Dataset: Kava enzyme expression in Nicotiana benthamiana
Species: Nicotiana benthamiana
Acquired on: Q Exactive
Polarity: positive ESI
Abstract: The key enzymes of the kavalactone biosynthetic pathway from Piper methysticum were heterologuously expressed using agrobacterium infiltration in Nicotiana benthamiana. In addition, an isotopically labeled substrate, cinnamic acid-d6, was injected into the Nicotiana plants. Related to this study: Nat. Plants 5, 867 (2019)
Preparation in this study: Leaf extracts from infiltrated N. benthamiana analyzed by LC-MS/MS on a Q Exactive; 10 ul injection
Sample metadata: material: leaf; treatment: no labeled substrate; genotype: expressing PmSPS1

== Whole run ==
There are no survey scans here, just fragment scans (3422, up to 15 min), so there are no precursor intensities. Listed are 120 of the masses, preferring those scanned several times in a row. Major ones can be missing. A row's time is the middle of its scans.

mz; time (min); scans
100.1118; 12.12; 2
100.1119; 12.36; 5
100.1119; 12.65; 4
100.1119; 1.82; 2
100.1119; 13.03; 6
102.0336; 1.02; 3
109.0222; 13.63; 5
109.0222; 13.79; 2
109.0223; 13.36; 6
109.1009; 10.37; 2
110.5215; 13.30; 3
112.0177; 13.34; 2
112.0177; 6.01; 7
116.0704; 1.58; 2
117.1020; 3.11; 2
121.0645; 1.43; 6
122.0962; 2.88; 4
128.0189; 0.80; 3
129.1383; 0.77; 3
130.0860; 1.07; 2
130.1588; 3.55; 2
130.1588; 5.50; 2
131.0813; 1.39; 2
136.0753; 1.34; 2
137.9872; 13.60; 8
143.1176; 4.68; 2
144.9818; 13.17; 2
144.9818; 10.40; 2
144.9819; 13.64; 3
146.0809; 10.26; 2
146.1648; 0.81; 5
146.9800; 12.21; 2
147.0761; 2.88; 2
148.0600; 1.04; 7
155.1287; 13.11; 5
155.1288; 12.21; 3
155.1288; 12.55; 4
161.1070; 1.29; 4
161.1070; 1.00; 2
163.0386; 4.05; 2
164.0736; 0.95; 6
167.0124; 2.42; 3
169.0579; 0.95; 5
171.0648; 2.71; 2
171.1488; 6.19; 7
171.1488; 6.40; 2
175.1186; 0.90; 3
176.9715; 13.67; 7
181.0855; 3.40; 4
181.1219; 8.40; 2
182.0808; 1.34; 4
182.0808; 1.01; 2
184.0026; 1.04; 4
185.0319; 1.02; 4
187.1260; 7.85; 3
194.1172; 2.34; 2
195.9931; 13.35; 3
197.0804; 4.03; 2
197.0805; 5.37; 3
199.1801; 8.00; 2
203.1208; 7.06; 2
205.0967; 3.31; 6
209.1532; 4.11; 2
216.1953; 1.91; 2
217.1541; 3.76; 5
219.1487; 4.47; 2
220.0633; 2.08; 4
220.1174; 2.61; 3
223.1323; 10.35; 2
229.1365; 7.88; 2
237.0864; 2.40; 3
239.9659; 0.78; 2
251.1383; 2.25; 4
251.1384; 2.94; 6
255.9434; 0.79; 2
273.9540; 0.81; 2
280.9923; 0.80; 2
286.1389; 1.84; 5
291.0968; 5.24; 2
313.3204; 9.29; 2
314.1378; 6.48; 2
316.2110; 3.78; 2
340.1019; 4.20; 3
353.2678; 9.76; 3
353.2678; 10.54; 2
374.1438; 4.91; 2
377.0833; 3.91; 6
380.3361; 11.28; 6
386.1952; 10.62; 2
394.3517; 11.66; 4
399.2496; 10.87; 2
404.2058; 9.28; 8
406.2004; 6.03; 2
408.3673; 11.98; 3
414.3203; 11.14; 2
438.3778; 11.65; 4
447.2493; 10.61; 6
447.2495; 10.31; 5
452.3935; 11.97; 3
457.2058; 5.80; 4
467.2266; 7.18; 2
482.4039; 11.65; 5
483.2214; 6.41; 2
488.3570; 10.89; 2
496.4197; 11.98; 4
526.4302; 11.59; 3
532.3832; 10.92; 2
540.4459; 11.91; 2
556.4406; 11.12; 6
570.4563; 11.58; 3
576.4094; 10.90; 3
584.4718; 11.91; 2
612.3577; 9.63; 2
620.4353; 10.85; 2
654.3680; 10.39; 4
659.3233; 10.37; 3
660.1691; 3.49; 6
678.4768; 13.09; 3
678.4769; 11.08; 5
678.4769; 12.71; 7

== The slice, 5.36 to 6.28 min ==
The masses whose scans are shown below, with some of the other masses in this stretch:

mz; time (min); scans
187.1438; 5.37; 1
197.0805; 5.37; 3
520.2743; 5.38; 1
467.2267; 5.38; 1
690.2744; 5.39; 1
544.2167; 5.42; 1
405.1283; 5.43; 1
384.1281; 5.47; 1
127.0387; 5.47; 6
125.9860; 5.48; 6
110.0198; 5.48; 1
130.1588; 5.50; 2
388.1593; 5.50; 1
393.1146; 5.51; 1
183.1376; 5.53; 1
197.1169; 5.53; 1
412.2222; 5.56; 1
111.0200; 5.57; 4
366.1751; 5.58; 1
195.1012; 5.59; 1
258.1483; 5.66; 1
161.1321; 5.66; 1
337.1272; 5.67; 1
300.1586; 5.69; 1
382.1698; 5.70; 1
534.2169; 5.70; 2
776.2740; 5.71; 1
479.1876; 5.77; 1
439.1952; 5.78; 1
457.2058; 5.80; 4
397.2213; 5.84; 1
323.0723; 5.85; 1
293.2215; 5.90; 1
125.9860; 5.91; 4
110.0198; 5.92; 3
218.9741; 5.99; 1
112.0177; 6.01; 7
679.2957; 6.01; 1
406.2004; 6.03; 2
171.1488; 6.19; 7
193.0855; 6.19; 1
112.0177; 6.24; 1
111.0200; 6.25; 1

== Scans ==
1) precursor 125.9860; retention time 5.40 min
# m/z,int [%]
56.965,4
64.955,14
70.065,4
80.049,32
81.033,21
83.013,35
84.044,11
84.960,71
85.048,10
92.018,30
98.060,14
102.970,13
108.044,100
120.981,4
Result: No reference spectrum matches. Formula: undetermined.

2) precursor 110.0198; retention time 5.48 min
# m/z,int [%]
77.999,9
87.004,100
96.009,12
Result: Likely inorganic or metal-containing ion. A better scan would help confirm this.

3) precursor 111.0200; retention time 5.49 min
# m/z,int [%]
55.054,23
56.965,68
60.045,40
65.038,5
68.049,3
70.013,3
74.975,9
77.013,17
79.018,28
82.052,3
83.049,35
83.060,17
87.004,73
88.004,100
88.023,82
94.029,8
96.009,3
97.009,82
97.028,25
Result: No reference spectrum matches. Formula: undetermined.

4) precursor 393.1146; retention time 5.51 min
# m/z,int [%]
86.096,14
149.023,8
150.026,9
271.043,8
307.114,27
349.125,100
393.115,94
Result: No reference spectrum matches. Formula: undetermined. Mass differences fit CO2 to 349.125, C3H2O3 to 307.114. Low-mass fragments fit 86.096 C5H12N+.

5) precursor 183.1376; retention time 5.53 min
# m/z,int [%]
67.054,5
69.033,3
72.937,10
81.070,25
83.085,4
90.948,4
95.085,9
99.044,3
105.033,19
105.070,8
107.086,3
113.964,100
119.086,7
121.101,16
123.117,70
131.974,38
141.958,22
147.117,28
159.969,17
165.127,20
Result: Ion C11H19O2+, likely [M+H]+ of C11H18O2; structure open. Some main peaks are unassigned, so the spectrum may be mixed.

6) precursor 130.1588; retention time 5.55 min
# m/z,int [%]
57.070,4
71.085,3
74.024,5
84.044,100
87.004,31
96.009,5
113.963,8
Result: The ion is C8H20N+. Some main peaks are unassigned, so the spectrum may be mixed.

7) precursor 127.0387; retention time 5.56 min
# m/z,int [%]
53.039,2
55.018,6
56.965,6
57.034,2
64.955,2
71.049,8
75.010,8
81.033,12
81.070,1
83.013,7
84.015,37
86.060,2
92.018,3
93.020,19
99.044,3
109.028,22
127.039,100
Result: The ion is C6H7O3+.

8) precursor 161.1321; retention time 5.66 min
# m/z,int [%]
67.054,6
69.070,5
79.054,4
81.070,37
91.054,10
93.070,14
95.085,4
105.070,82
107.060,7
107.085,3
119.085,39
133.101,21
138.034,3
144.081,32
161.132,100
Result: The ion is C12H17+. May be an in-source fragment.
Fragment ions:
  67.054 C5H7+ loss of C7H10
  69.070 C5H9+ loss of C7H8
  79.054 C6H7+ loss of C6H10
  81.070 C6H9+ loss of C6H8
  91.054 C7H7+ loss of C5H10
  93.070 C7H9+ loss of C5H8
  95.085 C7H11+ loss of C5H6
  105.070 C8H9+ loss of C4H8
  119.085 C9H11+ loss of C3H6
  133.101 C10H13+ loss of C2H4
  161.132 C12H17+ precursor

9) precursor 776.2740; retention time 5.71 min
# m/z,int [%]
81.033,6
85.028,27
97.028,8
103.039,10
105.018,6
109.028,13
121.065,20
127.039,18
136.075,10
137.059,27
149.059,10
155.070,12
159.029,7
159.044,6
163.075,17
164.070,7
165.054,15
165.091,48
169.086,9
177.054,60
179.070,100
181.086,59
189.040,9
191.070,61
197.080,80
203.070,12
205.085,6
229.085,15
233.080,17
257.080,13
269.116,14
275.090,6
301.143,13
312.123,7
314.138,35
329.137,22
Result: Tentative composition C37H46NO17+.
Fragment ions:
  81.033 C5H5O+
  85.028 C4H5O2+
  97.028 C5H5O2+
  103.039 C4H7O3+
  105.018 C3H5O4+
  109.028 C6H5O2+
  121.065 C8H9O+
  127.039 C6H7O3+
  136.075 C8H10NO+
  137.059 C8H9O2+
  149.059 C9H9O2+
  155.070 C8H11O3+
  159.029 C6H7O5+
  159.044 C10H7O2+
  163.075 C10H11O2+
  164.070 C9H10NO2+
  165.054 C9H9O3+
  165.091 C10H13O2+
  169.086 C9H13O3+
  177.054 C10H9O3+
  179.070 C10H11O3+
  181.086 C10H13O3+
  189.040 C7H9O6+
  191.070 C11H11O3+
  197.080 C10H13O4+
  203.070 C12H11O3+
  205.085 C12H13O3+
  229.085 C14H13O3+
  233.080 C13H13O4+
  257.080 C15H13O4+
  269.116 C17H17O3+
  275.090 C15H15O5+
  301.143 C18H21O4+
  312.123 C18H18NO4+
  314.138 C18H20NO4+
  329.137 C19H21O5+

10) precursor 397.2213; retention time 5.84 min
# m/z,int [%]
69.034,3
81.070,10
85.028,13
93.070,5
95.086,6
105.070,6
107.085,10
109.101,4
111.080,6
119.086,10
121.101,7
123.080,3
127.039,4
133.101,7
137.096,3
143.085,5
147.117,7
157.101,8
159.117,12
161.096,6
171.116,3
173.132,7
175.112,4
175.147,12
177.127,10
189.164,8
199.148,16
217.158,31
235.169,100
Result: Ion C21H33O7+, likely [M+H]+ of C21H32O7; structure open.
Fragment ions:
  81.070 C6H9+
  85.028 C4H5O2+
  93.070 C7H9+
  95.086 C7H11+
  105.070 C8H9+
  107.085 C8H11+
  109.101 C8H13+
  111.080 C7H11O+
  119.086 C9H11+
  121.101 C9H13+
  133.101 C10H13+
  143.085 C11H11+
  147.117 C11H15+
  157.101 C12H13+
  159.117 C12H15+
  161.096 C11H13O+
  173.132 C13H17+
  175.147 C13H19+
  177.127 C12H17O+
  189.164 C14H21+
  199.148 C15H19+ loss of C6H14O7
  217.158 C15H21O+ loss of C6H12O6
  235.169 C15H23O2+ loss of C6H10O5

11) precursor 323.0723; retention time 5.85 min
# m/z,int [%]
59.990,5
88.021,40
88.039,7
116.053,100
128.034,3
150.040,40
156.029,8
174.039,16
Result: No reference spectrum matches. Tentative formulas, best first: C11H19N2O5S2+, score 0.74. Top candidate: [M+H]+ of C11H18N2O5S2. Assuming C11H19N2O5S2+: peaks explained: 156.029 C6H6NO4+, 116.053 C5H10NS+, 88.039 C3H6NO2+, 88.021 C3H6NS+, 59.990 CH2NS+.

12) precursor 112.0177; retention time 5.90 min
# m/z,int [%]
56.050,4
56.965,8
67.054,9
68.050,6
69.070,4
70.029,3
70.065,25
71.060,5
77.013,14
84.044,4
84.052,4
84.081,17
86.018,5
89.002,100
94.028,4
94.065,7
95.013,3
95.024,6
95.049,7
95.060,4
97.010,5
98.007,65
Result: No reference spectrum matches. Formula: undetermined.

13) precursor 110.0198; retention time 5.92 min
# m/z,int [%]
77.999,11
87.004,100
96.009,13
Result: Likely inorganic or metal-containing ion. A better scan would help confirm this.

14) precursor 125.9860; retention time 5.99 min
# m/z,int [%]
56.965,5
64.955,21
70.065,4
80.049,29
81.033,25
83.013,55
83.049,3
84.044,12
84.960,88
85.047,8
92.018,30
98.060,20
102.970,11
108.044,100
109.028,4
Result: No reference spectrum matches. Formula: undetermined.

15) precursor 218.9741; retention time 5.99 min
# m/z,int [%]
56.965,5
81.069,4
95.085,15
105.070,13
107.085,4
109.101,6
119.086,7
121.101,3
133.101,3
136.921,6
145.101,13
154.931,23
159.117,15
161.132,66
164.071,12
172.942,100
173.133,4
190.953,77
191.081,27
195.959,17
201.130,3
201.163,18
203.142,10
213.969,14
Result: Likely inorganic or metal-containing ion.

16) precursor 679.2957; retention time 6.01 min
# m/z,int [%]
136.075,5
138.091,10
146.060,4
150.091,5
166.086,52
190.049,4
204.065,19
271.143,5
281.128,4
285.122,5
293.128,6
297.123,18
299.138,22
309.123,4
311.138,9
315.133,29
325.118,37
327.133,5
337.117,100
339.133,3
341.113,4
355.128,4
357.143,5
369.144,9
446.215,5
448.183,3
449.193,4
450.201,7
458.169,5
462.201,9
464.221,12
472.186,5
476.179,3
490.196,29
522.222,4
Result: Tentatively Hv-NCC-1, COC(=O)C1C(=O)c2c([nH]c(Cc3[nH]c(C=O)c(C)c3CCO)c2C)C1c1[nH]c(CC2NC(=O)C(C(O)CO)=C2C)c(C)c1CCC(=O)O (C35H42N4O10, [M+H]+). Class: Tetrapyrroles and derivatives.
Possible structures for C35H42N4O10 [M+H]+ (probability):
  0.56 Hv-NCC-1, COC(=O)C1C(=O)c2c([nH]c(Cc3[nH]c(C=O)c(C)c3CCO)c2C)C1c1[nH]c(CC2NC(=O)C(C(O)CO)=C2C)c(C)c1CCC(=O)O
  0.44 other
Fragment ions:
  136.075 C8H10NO+
  138.091 C8H12NO+
  146.060 C9H8NO+
  150.091 C9H12NO+
  166.086 C9H12NO2+
  190.049 C10H8NO3+
  204.065 C11H10NO3+
  271.143 C16H19N2O2+
  285.122 C16H17N2O3+
  293.128 C18H17N2O2+
  297.123 C17H17N2O3+
  299.138 C17H19N2O3+
  309.123 C18H17N2O3+
  311.138 C18H19N2O3+
  315.133 C17H19N2O4+
  325.118 C18H17N2O4+
  327.133 C18H19N2O4+
  337.117 C19H17N2O4+
  357.143 C19H21N2O5+
  369.144 C20H21N2O5+
  450.201 C25H28N3O5+
  458.169 C26H24N3O5+
  462.201 C26H28N3O5+
  464.221 C31H30NO3+
  472.186 C27H26N3O5+
  490.196 C27H28N3O6+ loss of C8H15NO4

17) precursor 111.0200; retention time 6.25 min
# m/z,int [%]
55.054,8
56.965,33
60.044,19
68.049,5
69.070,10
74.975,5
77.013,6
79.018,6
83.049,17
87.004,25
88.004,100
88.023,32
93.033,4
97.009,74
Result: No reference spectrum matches. Formula: undetermined.

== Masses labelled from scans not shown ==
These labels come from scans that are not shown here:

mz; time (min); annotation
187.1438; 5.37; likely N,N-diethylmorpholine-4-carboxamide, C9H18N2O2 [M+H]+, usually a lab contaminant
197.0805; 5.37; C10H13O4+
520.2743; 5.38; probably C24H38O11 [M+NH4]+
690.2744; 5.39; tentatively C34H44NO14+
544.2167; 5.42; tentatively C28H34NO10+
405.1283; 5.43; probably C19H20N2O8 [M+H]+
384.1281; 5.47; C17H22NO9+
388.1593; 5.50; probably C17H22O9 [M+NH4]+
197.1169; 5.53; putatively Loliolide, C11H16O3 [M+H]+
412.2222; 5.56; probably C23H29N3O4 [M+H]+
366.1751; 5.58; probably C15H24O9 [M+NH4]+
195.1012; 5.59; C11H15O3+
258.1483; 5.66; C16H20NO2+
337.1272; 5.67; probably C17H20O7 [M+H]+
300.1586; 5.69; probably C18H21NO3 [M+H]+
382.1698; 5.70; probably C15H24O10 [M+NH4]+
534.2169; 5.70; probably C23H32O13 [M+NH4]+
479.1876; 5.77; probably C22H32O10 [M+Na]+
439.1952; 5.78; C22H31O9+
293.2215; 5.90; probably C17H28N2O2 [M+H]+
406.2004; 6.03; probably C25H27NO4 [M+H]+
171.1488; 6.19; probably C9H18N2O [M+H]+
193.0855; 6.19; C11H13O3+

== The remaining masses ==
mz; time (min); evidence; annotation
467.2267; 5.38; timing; probably [M+H-2H2O]+ of the molecule that gives 520.2743 (C24H38O11)
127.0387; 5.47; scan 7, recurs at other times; probably C6H7O3+ (perhaps background, or a peak's tail)
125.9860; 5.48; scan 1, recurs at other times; no label (perhaps background, or a peak's tail)
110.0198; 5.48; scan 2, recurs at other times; probably an inorganic or metal-containing ion (perhaps background, or a peak's tail)
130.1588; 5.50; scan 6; probably C8H20N+ (the spectrum may be mixed)
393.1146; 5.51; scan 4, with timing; probably [M+Na]+ of the molecule that gives 388.1593 (C17H22O9)
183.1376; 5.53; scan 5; probably C11H18O2 [M+H]+ (the spectrum may be mixed)
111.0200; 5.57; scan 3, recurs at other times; no label (perhaps background, or a peak's tail)
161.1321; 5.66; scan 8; C12H17+
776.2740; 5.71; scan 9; tentatively C37H46NO17+
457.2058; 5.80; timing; probably [M+H]+ of the molecule that gives 479.1876 (C22H32O10)
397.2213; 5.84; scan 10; probably C21H32O7 [M+H]+
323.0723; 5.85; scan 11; no label
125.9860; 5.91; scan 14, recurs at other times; no label (perhaps background, or a peak's tail)
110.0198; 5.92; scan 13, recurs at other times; probably an inorganic or metal-containing ion (perhaps background, or a peak's tail)
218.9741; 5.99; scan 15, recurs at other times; probably an inorganic or metal-containing ion (perhaps background, or a peak's tail)
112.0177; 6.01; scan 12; no label
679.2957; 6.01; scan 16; tentatively Hv-NCC-1, C35H42N4O10 [M+H]+
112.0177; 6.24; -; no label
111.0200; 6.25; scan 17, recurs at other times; no label (perhaps background, or a peak's tail)

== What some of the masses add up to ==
- At 5.38 min, 2 masses probably come from one molecule, C24H38O11: 520.2743 [M+NH4]+ and 467.2267 [M+H-2H2O]+.
- At 5.50 min, 2 masses probably come from one molecule, C17H22O9: 388.1593 [M+NH4]+ and 393.1146 [M+Na]+.
- At 5.77 min, 2 masses probably come from one molecule, C22H32O10: 479.1876 [M+Na]+ and 457.2058 [M+H]+.